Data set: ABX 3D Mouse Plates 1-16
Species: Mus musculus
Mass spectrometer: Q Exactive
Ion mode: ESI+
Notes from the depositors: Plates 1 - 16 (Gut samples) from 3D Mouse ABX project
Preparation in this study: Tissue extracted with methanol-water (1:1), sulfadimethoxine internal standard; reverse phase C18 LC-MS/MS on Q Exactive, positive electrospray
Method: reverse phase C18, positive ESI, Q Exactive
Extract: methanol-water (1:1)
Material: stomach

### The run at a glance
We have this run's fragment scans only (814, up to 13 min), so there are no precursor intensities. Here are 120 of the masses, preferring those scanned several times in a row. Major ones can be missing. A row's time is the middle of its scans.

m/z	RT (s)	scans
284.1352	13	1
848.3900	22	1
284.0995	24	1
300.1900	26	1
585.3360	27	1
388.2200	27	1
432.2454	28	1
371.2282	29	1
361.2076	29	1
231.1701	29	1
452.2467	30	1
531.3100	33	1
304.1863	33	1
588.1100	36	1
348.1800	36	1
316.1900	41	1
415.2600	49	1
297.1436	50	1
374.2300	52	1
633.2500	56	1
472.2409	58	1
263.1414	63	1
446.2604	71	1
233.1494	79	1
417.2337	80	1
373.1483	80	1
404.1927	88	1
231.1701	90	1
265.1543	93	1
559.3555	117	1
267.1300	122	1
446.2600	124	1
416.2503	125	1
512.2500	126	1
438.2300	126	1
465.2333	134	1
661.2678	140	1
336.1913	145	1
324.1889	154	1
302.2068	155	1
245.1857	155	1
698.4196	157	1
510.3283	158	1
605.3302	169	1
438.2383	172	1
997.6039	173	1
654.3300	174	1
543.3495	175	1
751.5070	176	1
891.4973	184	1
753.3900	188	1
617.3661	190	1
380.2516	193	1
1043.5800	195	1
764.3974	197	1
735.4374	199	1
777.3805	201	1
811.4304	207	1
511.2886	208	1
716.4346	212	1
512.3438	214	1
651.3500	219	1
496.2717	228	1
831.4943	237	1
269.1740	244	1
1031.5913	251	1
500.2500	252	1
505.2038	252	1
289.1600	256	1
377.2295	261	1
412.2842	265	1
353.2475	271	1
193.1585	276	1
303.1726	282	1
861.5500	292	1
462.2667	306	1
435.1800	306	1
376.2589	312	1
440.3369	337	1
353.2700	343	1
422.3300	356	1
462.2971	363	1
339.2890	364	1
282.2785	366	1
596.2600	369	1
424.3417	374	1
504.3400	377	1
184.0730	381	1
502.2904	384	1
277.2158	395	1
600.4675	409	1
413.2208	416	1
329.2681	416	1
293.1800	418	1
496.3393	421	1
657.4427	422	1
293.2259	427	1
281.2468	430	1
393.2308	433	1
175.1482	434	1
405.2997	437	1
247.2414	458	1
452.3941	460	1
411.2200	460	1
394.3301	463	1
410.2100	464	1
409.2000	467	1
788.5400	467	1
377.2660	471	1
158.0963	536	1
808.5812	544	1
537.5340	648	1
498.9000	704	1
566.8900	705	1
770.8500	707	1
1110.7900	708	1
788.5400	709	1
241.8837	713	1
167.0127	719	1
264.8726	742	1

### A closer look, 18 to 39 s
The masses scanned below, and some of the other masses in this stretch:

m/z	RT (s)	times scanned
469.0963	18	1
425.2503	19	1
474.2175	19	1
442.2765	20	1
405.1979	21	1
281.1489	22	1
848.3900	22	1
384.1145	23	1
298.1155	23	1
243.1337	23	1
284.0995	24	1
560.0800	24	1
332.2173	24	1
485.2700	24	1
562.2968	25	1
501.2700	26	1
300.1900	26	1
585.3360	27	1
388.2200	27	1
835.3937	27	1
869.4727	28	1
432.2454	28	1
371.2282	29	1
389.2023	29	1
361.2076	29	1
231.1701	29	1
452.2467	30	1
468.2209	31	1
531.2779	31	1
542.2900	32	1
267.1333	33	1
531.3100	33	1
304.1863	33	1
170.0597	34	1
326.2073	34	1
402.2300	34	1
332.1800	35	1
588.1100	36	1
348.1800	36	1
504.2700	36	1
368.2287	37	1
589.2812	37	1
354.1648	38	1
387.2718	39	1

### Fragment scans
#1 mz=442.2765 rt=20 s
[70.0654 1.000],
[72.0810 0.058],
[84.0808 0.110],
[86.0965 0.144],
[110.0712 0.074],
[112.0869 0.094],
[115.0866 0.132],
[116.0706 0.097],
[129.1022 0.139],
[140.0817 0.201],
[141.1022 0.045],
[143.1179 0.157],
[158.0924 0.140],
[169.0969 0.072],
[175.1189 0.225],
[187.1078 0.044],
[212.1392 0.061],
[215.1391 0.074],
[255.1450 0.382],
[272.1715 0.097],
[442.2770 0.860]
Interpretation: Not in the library, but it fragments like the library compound (CCC(C)C(N)C(=O)N1CCCC1C(=O)NC(CCCN=C(N)N)C(=O)O) offset by +57.0215 = +C2H3NO. Likely C19H35N7O5, observed as [M+H]+. The scaffold is a hypothesis.
Assigned peaks:
- 442.2770 = precursor
- 272.1715 = C11H22N5O3+
- 255.1450 = C11H19N4O3+
- 215.1391 = C10H19N2O3+
- 212.1392 = C10H18N3O2+
- 175.1189 = C6H15N4O2+
- 169.0969 = C8H13N2O2+
- 158.0924 = C6H12N3O2+
- 143.1179 = C7H15N2O+
- 141.1022 = C7H13N2O+
- 140.0817 = C6H10N3O+
- 116.0706 = C5H10NO2+
- 115.0866 = C5H11N2O+
- 112.0869 = C5H10N3+
- 110.0712 = C5H8N3+
- 86.0965 = C5H12N+
- 84.0808 = C5H10N+
- 72.0810 = C4H10N+
- 70.0654 = C4H8N+

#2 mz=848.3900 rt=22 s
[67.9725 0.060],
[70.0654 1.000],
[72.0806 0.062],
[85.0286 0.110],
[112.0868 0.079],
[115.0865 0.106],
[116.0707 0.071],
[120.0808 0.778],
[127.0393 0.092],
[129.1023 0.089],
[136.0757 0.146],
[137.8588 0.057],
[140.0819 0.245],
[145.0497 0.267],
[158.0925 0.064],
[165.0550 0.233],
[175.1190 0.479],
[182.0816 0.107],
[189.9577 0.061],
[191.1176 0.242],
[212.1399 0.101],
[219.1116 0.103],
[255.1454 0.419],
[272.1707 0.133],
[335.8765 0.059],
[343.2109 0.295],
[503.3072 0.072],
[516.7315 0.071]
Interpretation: Ion C36H54N11O13+, likely [M+H]+ of C36H53N11O13; structure open. Likely class: Polypeptides.
Assigned peaks:
- 272.1707 = C9H20N8O2+•
- 255.1454 = C11H19N4O3+
- 219.1116 = C10H13N5O+•
- 212.1399 = C10H18N3O2+
- 191.1176 = C11H15N2O+
- 182.0816 = C9H12NO3+
- 175.1190 = C6H15N4O2+
- 165.0550 = C9H9O3+
- 158.0925 = C6H12N3O2+
- 145.0497 = C6H9O4+
- 140.0819 = C6H10N3O+
- 136.0757 = C8H10NO+
- 127.0393 = C6H7O3+
- 120.0808 = C8H10N+
- 116.0707 = C5H10NO2+
- 115.0865 = C5H11N2O+
- 112.0868 = C5H10N3+
- 85.0286 = C4H5O2+
- 72.0806 = C4H10N+
- 70.0654 = C4H8N+

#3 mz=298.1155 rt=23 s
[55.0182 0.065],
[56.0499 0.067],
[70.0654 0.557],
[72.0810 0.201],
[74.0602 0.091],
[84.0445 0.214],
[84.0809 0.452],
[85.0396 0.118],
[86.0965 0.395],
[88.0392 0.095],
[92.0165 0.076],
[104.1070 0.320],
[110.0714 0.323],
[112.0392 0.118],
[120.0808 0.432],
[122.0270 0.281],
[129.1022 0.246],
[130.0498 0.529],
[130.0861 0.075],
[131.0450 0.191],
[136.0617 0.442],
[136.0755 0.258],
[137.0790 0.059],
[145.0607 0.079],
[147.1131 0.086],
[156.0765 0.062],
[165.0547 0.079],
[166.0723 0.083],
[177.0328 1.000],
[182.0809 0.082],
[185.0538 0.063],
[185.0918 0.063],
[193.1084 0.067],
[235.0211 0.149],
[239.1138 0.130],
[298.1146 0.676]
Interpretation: By mass alone: 166.0723 C6H8N5O+, 156.0765 C6H10N3O2+, 147.1131 C6H15N2O2+, 145.0607 C5H9N2O3+, 136.0755 C8H10NO+, 136.0617 C5H6N5+, 130.0861 C6H12NO2+, 130.0498 C5H8NO3+, 120.0808 C8H10N+, 112.0392 C5H6NO2+, 110.0714 C5H8N3+, 104.1070 C5H14NO+, 88.0392 C3H6NO2+, 86.0965 C5H12N+, 85.0396 C3H5N2O+, 84.0809 C5H10N+, 84.0445 C4H6NO+, 74.0602 C3H8NO+, 72.0810 C4H10N+, 70.0654 C4H8N+, 56.0499 C3H6N+, 55.0182 C3H3O+.

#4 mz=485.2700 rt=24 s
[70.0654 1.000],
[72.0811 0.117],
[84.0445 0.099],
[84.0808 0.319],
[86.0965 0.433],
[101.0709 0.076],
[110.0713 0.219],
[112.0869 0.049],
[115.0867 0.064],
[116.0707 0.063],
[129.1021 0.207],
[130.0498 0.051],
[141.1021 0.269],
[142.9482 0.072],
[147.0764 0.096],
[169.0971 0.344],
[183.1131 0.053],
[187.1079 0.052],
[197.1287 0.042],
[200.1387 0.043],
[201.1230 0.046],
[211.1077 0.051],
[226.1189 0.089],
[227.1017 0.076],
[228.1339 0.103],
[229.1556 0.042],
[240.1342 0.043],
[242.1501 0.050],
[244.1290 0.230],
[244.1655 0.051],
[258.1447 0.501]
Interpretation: The ion is C21H37N6O7+.
Assigned peaks:
- 258.1447 = C11H20N3O4+
- 244.1655 = C11H22N3O3+
- 244.1290 = C10H18N3O4+
- 242.1501 = C11H20N3O3+
- 240.1342 = C11H18N3O3+
- 229.1556 = C11H21N2O3+
- 228.1339 = C10H18N3O3+
- 226.1189 = C10H16N3O3+
- 211.1077 = C10H15N2O3+
- 201.1230 = C9H17N2O3+
- 200.1387 = C9H18N3O2+
- 197.1287 = C10H17N2O2+
- 187.1079 = C8H15N2O3+
- 183.1131 = C9H15N2O2+
- 169.0971 = C8H13N2O2+
- 147.0764 = C5H11N2O3+
- 141.1021 = C7H13N2O+
- 130.0498 = C5H8NO3+
- 116.0707 = C5H10NO2+
- 115.0867 = C5H11N2O+
- 112.0869 = C5H10N3+
- 110.0713 = C5H8N3+
- 101.0709 = C4H9N2O+
- 86.0965 = C5H12N+
- 84.0808 = C5H10N+
- 84.0445 = C4H6NO+
- 72.0811 = C4H10N+
- 70.0654 = C4H8N+

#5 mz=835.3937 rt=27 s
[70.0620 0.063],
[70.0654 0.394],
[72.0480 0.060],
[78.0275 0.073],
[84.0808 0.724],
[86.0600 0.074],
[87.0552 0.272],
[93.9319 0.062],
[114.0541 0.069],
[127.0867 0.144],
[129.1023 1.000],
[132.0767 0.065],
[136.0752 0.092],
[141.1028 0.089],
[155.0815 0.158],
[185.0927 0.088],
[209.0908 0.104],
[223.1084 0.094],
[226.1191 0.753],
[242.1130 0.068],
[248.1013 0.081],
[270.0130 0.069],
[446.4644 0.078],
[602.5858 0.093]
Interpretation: Ion formula probably C36H55N10O13+. This spectrum alone may not be enough to confirm it.
Possible structures for C36H54N10O13 [M+H]+ (probability):
- CC(NC(=O)C1CCCN1C(=O)CNC(=O)C1CC(O)CN1C(=O)C1CCCN1C(=O)CNC(=O)C1CC(O)CN1C(=O)C1CCCN1C(=O)CN)C(=O)NCC(=O)O (in silico): 0.10
- something else: 0.90
Assigned peaks:
- 242.1130 = C10H16N3O4+
- 226.1191 = C10H16N3O3+
- 223.1084 = C11H15N2O3+
- 209.0908 = C8H11N5O2+•
- 185.0927 = C8H13N2O3+
- 155.0815 = C7H11N2O2+
- 141.1028 = C7H13N2O+
- 136.0752 = C8H10NO+
- 132.0767 = C4H10N3O2+
- 127.0867 = C6H11N2O+
- 114.0541 = C5H8NO2+
- 87.0552 = C3H7N2O+
- 86.0600 = C4H8NO+
- 84.0808 = C5H10N+
- 70.0654 = C4H8N+

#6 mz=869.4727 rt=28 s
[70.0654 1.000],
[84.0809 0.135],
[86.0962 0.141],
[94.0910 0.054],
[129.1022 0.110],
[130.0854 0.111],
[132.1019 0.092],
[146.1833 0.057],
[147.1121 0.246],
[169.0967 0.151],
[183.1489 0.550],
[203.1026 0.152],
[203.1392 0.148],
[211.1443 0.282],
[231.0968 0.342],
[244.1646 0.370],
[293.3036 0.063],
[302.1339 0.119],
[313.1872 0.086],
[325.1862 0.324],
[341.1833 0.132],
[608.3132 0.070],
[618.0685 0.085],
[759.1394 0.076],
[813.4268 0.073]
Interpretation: Ion C38H65N10O13+, likely [M+H]+ of C38H64N10O13; structure open. Likely class: Polypeptides.
Possible structures for C38H64N10O13 [M+H]+ (probability):
- CC(C)CC(NC(=O)C1CCCN1C(=O)C(C)NC(=O)C(CCC(=O)O)NC(=O)C(N)C(C)O)C(=O)NC(CC(N)=O)C(=O)N1CCCC1C(=O)NC(CCCCN)C(=O)O: 0.25
- CCC(C)C(NC(=O)C1CCCN1C(=O)C(C)NC(=O)C(CCC(=O)O)NC(=O)C(N)C(C)O)C(=O)NC(CC(N)=O)C(=O)N1CCCC1C(=O)NC(CCCCN)C(=O)O (in silico): 0.03
- something else: 0.72
Assigned peaks:
- 341.1833 = C16H21N8O+
- 313.1872 = C14H25N4O4+
- 302.1339 = C12H20N3O6+
- 231.0968 = C9H15N2O5+
- 211.1443 = C11H19N2O2+
- 203.1392 = C9H19N2O3+
- 203.1026 = C8H15N2O4+
- 183.1489 = C10H19N2O+
- 169.0967 = C8H13N2O2+
- 147.1121 = C6H15N2O2+
- 132.1019 = C6H14NO2+
- 130.0854 = C6H12NO2+
- 86.0962 = C5H12N+
- 84.0809 = C5H10N+
- 70.0654 = C4H8N+

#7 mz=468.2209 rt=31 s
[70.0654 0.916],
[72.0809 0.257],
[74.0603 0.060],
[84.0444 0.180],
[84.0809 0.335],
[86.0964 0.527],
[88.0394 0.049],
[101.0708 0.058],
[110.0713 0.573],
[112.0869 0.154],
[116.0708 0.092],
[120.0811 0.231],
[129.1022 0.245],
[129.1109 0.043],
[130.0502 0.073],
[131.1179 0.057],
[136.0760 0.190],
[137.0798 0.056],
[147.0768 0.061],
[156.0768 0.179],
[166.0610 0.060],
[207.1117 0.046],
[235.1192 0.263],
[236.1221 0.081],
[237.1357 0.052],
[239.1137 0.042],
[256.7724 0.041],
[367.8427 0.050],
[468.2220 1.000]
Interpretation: Ion C19H35KN5O6+, likely [M+K]+ of C19H35N5O6; structure open. This ion alone may not settle the call.
Assigned peaks:
- 468.2220 = precursor
- 239.1137 = C10H15N4O3+
- 237.1357 = C11H22KN2O+
- 235.1192 = C11H15N4O2+
- 166.0610 = C7H8N3O2+
- 156.0768 = C6H10N3O2+
- 147.0768 = C5H11N2O3+
- 136.0760 = C8H10NO+
- 131.1179 = C6H15N2O+
- 130.0502 = C5H8NO3+
- 120.0811 = C8H10N+
- 116.0708 = C5H10NO2+
- 112.0869 = C5H10N3+
- 110.0713 = C5H8N3+
- 101.0708 = C4H9N2O+
- 88.0394 = C3H6NO2+
- 86.0964 = C5H12N+
- 84.0809 = C5H10N+
- 84.0444 = C4H6NO+
- 74.0603 = C3H8NO+
- 72.0809 = C4H10N+
- 70.0654 = C4H8N+

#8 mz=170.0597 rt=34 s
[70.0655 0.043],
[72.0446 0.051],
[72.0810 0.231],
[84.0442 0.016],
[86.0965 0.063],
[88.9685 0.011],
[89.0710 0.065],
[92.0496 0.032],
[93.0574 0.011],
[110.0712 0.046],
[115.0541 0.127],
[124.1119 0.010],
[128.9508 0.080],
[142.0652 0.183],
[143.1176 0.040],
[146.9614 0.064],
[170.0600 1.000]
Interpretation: The ion is C11H8NO+.

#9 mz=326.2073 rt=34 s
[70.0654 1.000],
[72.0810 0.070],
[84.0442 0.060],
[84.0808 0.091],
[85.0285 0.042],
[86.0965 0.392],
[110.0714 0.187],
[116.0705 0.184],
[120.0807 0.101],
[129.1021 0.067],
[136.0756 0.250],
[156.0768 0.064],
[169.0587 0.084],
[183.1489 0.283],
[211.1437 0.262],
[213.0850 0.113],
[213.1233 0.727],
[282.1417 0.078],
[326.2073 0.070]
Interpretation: [M+H]+ of C16H27N3O4; a weak lead is Ile-Pro-Pro, CCC(C)C(N)C(=O)N1CCCC1C(=O)N1CCCC1C(=O)O or something close to it. Likely class: Polypeptides.
Assigned peaks:
- 326.2073 = precursor
- 213.1233 = C10H17N2O3+
- 211.1437 = C11H19N2O2+
- 183.1489 = C10H19N2O+
- 156.0768 = C6H10N3O2+
- 136.0756 = C8H10NO+
- 120.0807 = C8H10N+
- 116.0705 = C5H10NO2+
- 110.0714 = C5H8N3+
- 86.0965 = C5H12N+
- 85.0285 = C4H5O2+
- 84.0808 = C5H10N+
- 84.0442 = C4H6NO+
- 72.0810 = C4H10N+
- 70.0654 = C4H8N+

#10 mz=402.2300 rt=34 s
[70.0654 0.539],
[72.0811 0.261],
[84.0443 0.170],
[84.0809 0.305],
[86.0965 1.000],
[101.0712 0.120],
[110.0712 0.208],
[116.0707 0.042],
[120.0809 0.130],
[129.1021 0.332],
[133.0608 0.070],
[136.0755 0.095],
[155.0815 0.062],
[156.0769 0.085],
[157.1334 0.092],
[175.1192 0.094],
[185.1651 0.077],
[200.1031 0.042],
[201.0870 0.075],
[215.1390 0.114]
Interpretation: By mass alone: 157.1334 C8H17N2O+, 156.0769 C6H10N3O2+, 155.0815 C7H11N2O2+, 136.0755 C8H10NO+, 120.0809 C8H10N+, 110.0712 C5H8N3+, 101.0712 C4H9N2O+, 86.0965 C5H12N+, 84.0809 C5H10N+, 84.0443 C4H6NO+, 72.0811 C4H10N+, 70.0654 C4H8N+.

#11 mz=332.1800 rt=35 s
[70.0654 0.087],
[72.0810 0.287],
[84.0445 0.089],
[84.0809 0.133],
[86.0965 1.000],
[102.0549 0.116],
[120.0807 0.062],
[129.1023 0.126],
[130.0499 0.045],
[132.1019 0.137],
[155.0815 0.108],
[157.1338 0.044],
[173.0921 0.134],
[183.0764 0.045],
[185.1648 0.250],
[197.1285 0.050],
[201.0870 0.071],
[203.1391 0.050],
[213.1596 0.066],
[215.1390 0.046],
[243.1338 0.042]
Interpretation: Ion C14H26N3O6+, likely [M+H]+ of C14H25N3O6; structure open.
Possible structures for C14H25N3O6 [M+H]+ (probability):
- Glu-Ala-Ile, CCC(C)C(NC(=O)C(C)NC(=O)C(N)CCC(=O)O)C(=O)O: 0.06
- Ala-Glu-Ile, CCC(C)C(NC(=O)C(CCC(=O)O)NC(=O)C(C)N)C(=O)O: 0.05
- something else: 0.89
Assigned peaks:
- 243.1338 = C11H19N2O4+ (C3H7NO2 lost)
- 215.1390 = C10H19N2O3+
- 213.1596 = C11H21N2O2+
- 203.1391 = C9H19N2O3+
- 201.0870 = C8H13N2O4+
- 197.1285 = C10H17N2O2+
- 185.1648 = C10H21N2O+
- 183.0764 = C8H11N2O3+
- 173.0921 = C7H13N2O3+
- 157.1338 = C8H17N2O+
- 155.0815 = C7H11N2O2+
- 132.1019 = C6H14NO2+
- 130.0499 = C5H8NO3+
- 120.0807 = C8H10N+
- 102.0549 = C4H8NO2+
- 86.0965 = C5H12N+
- 84.0809 = C5H10N+
- 84.0445 = C4H6NO+
- 72.0810 = C4H10N+
- 70.0654 = C4H8N+

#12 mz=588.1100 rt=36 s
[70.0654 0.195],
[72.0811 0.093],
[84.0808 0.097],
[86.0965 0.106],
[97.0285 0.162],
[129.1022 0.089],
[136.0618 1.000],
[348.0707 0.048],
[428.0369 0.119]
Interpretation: [M+H]+ of C17H27N5O14P2; a weak lead is CCOC1OC(COP(=O)(O)OP(=O)(O)OCC2OC(n3cnc4c(N)ncnc43)C(O)C2O)C(O)C1O or something close to it.
Assigned peaks:
- 136.0618 = C5H6N5+
- 97.0285 = C5H5O2+
- 86.0965 = C5H12N+
- 84.0808 = C5H10N+
- 72.0811 = C4H10N+
- 70.0654 = C4H8N+

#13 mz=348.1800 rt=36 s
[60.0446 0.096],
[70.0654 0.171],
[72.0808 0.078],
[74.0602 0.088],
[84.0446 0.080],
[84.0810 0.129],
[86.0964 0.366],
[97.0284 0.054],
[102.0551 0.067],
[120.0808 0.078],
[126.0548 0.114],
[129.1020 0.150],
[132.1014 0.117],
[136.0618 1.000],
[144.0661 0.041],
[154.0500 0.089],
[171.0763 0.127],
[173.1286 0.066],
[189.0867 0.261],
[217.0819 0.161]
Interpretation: By mass alone: 173.1286 C8H17N2O2+, 171.0763 C7H11N2O3+, 154.0500 C7H8NO3+, 136.0618 C5H6N5+, 126.0548 C6H8NO2+, 120.0808 C8H10N+, 102.0551 C4H8NO2+, 97.0284 C5H5O2+, 86.0964 C5H12N+, 84.0810 C5H10N+, 84.0446 C4H6NO+, 74.0602 C3H8NO+, 72.0808 C4H10N+, 70.0654 C4H8N+, 60.0446 C2H6NO+.

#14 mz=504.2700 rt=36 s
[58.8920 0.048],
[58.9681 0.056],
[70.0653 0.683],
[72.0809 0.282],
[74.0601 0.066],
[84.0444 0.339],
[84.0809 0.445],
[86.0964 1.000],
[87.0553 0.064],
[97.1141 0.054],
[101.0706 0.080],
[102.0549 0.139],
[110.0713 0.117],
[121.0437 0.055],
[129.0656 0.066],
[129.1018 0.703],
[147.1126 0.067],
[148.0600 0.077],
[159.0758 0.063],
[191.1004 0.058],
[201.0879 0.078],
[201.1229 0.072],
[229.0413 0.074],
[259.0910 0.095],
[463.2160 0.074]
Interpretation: Formula candidates: C26H38N3O7+ 0.36. By mass alone: 147.1126 C6H15N2O2+, 129.0656 C5H9N2O2+, 110.0713 C5H8N3+, 102.0549 C4H8NO2+, 101.0706 C4H9N2O+, 87.0553 C3H7N2O+, 86.0964 C5H12N+, 84.0809 C5H10N+, 84.0444 C4H6NO+, 74.0601 C3H8NO+, 72.0809 C4H10N+, 70.0653 C4H8N+.

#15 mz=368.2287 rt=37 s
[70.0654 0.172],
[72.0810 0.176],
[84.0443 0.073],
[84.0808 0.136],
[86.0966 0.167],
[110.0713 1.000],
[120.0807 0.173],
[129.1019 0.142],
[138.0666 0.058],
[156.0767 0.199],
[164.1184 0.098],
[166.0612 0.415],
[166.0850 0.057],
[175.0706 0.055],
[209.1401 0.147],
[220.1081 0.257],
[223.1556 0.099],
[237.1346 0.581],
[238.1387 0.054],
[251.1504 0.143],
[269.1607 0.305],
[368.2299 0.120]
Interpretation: [M+H]+ of C17H29N5O4; a weak lead is CC(C)CC(NC(=O)C(Cc1cnc[nH]1)NC(=O)C(N)C(C)C)C(=O)O or something close to it.
Possible structures for C17H29N5O4 [M+H]+ (probability):
- CCC(C)C(NC(=O)C(Cc1cnc[nH]1)NC(=O)C(N)C(C)C)C(=O)O: 0.12
- CC(C)CC(NC(=O)C(Cc1cnc[nH]1)NC(=O)C(N)C(C)C)C(=O)O: 0.12
- something else: 0.76
Assigned peaks:
- 368.2299 = precursor
- 269.1607 = C12H21N4O3+ (C5H9NO lost)
- 251.1504 = C12H19N4O2+
- 237.1346 = C11H17N4O2+
- 223.1556 = C11H19N4O+
- 220.1081 = C11H14N3O2+
- 209.1401 = C10H17N4O+
- 175.0706 = C6H11N2O4+
- 166.0612 = C7H8N3O2+
- 164.1184 = C9H14N3+
- 156.0767 = C6H10N3O2+
- 138.0666 = C6H8N3O+
- 120.0807 = C8H10N+
- 110.0713 = C5H8N3+
- 86.0966 = C5H12N+
- 84.0808 = C5H10N+
- 84.0443 = C4H6NO+
- 72.0810 = C4H10N+
- 70.0654 = C4H8N+

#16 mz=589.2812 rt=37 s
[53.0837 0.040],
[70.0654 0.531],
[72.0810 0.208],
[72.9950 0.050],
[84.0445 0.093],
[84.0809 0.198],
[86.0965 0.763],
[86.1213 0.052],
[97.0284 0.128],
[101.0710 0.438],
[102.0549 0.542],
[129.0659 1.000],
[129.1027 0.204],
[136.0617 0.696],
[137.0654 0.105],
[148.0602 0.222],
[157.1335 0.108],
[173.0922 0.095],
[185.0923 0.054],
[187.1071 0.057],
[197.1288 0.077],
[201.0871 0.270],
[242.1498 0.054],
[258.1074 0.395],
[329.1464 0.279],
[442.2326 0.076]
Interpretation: Ion C24H41N6O11+, likely [M+H]+ of C24H40N6O11; structure open.
Assigned peaks:
- 329.1464 = C13H21N4O6+
- 258.1074 = C8H14N6O4+•
- 242.1498 = C11H20N3O3+
- 201.0871 = C8H13N2O4+
- 197.1288 = C10H17N2O2+
- 187.1071 = C8H15N2O3+
- 185.0923 = C8H13N2O3+
- 173.0922 = C7H13N2O3+
- 157.1335 = C8H17N2O+
- 148.0602 = C5H10NO4+
- 136.0617 = C5H6N5+
- 129.0659 = C5H9N2O2+
- 102.0549 = C4H8NO2+
- 101.0710 = C4H9N2O+
- 97.0284 = C5H5O2+
- 86.0965 = C5H12N+
- 84.0809 = C5H10N+
- 84.0445 = C4H6NO+
- 72.0810 = C4H10N+
- 70.0654 = C4H8N+

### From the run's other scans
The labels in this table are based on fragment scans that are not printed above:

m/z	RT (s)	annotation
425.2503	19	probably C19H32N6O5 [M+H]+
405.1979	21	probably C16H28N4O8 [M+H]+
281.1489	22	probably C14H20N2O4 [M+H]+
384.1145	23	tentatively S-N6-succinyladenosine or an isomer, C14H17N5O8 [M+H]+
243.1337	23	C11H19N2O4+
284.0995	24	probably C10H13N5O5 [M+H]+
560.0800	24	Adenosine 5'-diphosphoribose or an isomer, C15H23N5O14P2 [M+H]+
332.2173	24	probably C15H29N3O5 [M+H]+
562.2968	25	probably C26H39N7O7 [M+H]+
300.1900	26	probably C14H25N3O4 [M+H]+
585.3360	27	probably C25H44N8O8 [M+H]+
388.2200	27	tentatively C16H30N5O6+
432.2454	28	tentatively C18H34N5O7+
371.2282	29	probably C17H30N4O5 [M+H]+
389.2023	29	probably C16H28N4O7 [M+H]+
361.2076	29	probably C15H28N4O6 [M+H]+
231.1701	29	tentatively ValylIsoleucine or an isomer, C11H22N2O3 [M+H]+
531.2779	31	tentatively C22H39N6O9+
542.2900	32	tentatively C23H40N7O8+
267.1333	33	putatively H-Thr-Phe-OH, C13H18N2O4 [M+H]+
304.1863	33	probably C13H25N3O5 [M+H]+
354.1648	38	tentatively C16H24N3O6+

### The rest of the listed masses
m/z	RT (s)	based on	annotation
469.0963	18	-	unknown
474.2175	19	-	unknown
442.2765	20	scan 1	probably C19H35N7O5 [M+H]+
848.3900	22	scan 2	probably C36H53N11O13 [M+H]+
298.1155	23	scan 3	unknown
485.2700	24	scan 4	C21H37N6O7+
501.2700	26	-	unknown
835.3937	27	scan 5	tentatively C36H55N10O13+
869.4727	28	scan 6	probably C38H64N10O13 [M+H]+
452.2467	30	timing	probably [M+Na]+ of the molecule that gives 468.2209 (C19H35N5O6)
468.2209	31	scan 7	probably C19H35N5O6 [M+K]+
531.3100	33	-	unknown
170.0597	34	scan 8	probably C11H8NO+
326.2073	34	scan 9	tentatively Ile-Pro-Pro or an isomer, C16H27N3O4 [M+H]+
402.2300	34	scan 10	unknown
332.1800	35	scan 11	probably C14H25N3O6 [M+H]+
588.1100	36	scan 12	tentatively CCOC1OC(COP(=O)(O)OP(=O)(O)OCC2OC(n3cnc4c(N)ncnc43)C(O)C2O)C(O)C1O or an isomer, C17H27N5O14P2 [M+H]+
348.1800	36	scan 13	unknown
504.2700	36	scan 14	unknown
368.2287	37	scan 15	tentatively CC(C)CC(NC(=O)C(Cc1cnc[nH]1)NC(=O)C(N)C(C)C)C(=O)O or an isomer, C17H29N5O4 [M+H]+
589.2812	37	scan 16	probably C24H40N6O11 [M+H]+
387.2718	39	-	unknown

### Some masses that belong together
- At 31 s, 2 masses probably come from one molecule, C19H35N5O6: 468.2209 [M+K]+ and 452.2467 [M+Na]+.